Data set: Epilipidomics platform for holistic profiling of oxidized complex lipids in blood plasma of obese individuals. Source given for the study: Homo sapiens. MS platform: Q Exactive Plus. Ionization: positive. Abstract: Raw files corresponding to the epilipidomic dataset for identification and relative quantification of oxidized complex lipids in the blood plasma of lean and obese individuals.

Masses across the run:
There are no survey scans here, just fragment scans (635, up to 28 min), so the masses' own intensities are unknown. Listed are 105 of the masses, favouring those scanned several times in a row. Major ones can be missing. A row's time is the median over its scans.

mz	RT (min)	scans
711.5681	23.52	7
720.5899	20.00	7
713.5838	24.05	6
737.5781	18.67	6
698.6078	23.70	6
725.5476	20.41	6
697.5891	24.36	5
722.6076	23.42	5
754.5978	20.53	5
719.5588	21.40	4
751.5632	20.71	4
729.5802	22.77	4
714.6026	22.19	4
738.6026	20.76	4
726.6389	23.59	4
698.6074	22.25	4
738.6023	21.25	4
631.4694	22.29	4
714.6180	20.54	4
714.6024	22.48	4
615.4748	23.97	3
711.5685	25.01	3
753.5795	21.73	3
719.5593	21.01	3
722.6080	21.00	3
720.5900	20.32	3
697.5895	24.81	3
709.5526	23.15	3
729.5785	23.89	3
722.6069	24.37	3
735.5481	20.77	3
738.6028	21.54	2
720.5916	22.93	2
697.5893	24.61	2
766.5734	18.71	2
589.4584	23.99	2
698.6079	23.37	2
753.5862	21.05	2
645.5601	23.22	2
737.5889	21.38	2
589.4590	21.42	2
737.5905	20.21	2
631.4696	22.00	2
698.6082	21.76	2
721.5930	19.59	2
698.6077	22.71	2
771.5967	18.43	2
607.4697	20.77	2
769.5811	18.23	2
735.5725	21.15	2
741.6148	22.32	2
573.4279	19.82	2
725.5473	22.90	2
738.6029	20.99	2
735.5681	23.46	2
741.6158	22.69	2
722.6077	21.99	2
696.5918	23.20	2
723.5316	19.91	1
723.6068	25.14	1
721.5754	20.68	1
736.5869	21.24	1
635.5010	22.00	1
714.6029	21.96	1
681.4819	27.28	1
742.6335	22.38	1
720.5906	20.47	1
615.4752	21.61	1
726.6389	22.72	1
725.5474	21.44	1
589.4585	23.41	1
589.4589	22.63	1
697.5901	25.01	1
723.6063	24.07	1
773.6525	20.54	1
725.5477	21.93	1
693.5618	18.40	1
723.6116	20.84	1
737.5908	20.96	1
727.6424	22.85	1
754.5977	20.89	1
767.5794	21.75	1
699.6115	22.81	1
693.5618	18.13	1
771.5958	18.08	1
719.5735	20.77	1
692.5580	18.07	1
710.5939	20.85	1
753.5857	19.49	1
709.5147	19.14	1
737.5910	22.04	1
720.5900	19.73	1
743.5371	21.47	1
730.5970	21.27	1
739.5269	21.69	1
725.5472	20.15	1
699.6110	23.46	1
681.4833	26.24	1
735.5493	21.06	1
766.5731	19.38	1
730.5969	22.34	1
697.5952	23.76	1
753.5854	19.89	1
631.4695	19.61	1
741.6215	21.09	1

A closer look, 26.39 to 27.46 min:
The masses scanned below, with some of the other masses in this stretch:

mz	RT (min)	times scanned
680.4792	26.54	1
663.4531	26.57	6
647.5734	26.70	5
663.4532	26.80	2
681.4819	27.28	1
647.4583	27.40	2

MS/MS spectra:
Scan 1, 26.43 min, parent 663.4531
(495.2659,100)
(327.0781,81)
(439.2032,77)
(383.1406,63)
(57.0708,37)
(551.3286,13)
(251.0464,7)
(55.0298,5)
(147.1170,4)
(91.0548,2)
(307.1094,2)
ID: The ion is C42H64O4P+.

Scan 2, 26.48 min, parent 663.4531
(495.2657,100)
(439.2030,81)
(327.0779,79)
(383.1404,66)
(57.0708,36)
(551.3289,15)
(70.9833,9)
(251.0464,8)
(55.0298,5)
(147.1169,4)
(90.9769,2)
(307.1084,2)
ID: The ion is C42H64O4P+.

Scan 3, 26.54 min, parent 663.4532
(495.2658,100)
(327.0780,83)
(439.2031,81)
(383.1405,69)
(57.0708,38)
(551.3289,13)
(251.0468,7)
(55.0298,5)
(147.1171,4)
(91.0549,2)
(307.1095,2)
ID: The ion is C42H64O4P+.

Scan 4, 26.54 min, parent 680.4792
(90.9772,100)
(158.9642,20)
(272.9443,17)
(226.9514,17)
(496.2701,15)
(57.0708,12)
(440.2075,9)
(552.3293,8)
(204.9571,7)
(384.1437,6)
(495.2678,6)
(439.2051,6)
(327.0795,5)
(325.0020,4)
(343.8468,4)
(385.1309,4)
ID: The ion is C42H67NO4P+. This ion alone may not settle the call. Some main peaks are unassigned, so the spectrum may be mixed.

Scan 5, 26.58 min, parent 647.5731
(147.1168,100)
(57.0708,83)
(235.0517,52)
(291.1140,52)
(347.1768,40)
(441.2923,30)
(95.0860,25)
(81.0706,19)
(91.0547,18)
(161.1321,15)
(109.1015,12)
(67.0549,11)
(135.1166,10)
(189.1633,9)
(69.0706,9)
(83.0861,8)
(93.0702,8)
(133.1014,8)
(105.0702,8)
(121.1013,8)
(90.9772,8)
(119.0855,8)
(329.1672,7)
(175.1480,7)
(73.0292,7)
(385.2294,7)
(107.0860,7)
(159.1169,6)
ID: C43H76NaO2+; most likely C43H76O2 as [M+Na]+. No structure assigned. A better scan would help confirm this.
Candidates for C43H76O2 [M+Na]+, with the chance of each: 0.17 Cholesteryl palmitate, CCCCCCCCCCCCCCCC(=O)OC1CCC2(C)C(=CCC3C2CCC2(C)C(C(C)CCCC(C)C)CCC32)C1 | 0.83 other

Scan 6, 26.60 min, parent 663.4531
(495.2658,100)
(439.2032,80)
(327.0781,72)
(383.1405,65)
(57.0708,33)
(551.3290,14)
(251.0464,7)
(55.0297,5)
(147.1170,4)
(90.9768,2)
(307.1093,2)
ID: The ion is C42H64O4P+.

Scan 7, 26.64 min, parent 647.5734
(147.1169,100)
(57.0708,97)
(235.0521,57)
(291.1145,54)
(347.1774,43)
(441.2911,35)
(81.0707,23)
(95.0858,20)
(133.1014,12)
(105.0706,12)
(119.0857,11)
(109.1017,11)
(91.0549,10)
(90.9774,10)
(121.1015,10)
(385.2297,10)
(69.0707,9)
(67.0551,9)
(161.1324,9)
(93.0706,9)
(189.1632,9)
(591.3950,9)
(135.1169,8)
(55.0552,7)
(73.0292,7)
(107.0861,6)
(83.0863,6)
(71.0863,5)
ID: C43H76NaO2+; most likely C43H76O2 as [M+Na]+. No structure assigned.
Candidates for C43H76O2 [M+Na]+, with the chance of each: 0.24 Cholesteryl palmitate, CCCCCCCCCCCCCCCC(=O)OC1CCC2(C)C(=CCC3C2CCC2(C)C(C(C)CCCC(C)C)CCC32)C1 | 0.03 CCCCCCCCCCCCCCCC(=O)OC1CCC2(C)C(=CCC3C2CCC2(C)C(CCCCCCCC)CCC32)C1 | 0.73 other

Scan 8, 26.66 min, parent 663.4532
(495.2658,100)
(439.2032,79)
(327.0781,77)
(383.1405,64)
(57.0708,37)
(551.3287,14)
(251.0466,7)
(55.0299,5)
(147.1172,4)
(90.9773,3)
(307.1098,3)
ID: The ion is C42H64O4P+.

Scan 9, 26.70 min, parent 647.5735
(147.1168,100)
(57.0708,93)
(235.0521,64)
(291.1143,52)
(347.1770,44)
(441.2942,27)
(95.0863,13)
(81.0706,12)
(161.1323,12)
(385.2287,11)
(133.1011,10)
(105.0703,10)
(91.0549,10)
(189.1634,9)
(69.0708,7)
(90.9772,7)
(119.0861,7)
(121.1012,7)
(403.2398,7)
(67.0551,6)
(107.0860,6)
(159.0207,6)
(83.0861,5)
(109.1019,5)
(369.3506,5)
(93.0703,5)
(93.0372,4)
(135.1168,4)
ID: C43H76NaO2+; most likely C43H76O2 as [M+Na]+. No structure assigned. A better scan would help confirm this.
Candidates for C43H76O2 [M+Na]+, with the chance of each: 0.17 Cholesteryl palmitate, CCCCCCCCCCCCCCCC(=O)OC1CCC2(C)C(=CCC3C2CCC2(C)C(C(C)CCCC(C)C)CCC32)C1 | 0.83 other

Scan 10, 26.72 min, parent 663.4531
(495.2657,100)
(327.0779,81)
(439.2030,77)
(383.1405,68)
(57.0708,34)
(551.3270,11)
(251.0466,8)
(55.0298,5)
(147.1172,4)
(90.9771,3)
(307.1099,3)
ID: The ion is C42H64O4P+.

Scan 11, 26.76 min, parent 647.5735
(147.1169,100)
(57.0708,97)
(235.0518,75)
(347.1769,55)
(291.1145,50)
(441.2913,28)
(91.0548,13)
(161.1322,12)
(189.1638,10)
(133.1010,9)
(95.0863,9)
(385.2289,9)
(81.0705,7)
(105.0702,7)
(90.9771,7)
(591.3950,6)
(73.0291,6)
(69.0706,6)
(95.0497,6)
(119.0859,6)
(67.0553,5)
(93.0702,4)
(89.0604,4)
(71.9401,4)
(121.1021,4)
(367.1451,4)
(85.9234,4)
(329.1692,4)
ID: C43H76NaO2+; most likely C43H76O2 as [M+Na]+. No structure assigned.
Candidates for C43H76O2 [M+Na]+, with the chance of each: 0.24 Cholesteryl palmitate, CCCCCCCCCCCCCCCC(=O)OC1CCC2(C)C(=CCC3C2CCC2(C)C(C(C)CCCC(C)C)CCC32)C1 | 0.03 CCCCCCCCCCCCCCCC(=O)OC1CCC2(C)C(=CCC3C2CCC2(C)C(CCCCCCCC)CCC32)C1 | 0.73 other

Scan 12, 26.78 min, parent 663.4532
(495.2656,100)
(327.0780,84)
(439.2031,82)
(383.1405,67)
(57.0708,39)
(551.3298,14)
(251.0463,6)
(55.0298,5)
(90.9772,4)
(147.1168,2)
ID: The ion is C42H64O4P+.

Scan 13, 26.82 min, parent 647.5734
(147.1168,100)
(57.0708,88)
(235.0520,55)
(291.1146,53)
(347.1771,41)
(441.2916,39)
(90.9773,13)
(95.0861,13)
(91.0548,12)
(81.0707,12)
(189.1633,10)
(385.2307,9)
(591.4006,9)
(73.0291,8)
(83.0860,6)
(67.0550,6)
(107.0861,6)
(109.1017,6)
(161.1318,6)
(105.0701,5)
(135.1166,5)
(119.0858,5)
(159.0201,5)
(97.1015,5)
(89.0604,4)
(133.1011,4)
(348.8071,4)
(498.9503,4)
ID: C43H76NaO2+; most likely C43H76O2 as [M+Na]+. No structure assigned.
Candidates for C43H76O2 [M+Na]+, with the chance of each: 0.24 Cholesteryl palmitate, CCCCCCCCCCCCCCCC(=O)OC1CCC2(C)C(=CCC3C2CCC2(C)C(C(C)CCCC(C)C)CCC32)C1 | 0.03 CCCCCCCCCCCCCCCC(=O)OC1CCC2(C)C(=CCC3C2CCC2(C)C(CCCCCCCC)CCC32)C1 | 0.73 other

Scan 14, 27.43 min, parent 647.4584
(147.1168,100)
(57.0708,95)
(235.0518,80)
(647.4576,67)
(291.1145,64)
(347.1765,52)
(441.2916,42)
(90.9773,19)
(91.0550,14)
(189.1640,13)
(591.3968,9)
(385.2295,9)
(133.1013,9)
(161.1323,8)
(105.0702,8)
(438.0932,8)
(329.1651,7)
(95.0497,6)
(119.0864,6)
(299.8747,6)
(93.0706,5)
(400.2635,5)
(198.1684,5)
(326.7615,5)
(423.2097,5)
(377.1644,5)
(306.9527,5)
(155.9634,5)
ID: C42H64O3P+; most likely C42H63O3P as [M+H]+. No structure assigned.

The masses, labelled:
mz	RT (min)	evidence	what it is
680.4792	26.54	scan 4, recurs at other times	probably C42H67NO4P+ (the spectrum may be mixed) (perhaps background, or a peak's tail)
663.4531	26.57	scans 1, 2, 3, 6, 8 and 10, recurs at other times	probably C42H64O4P+ (perhaps background, or a peak's tail)
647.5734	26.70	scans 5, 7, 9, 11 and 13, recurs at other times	probably C43H76O2 [M+Na]+ (perhaps background, or a peak's tail)
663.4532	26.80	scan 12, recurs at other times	probably C42H64O4P+ (perhaps background, or a peak's tail)
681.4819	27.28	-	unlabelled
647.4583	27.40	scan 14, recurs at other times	probably C42H63O3P [M+H]+ (perhaps background, or a peak's tail)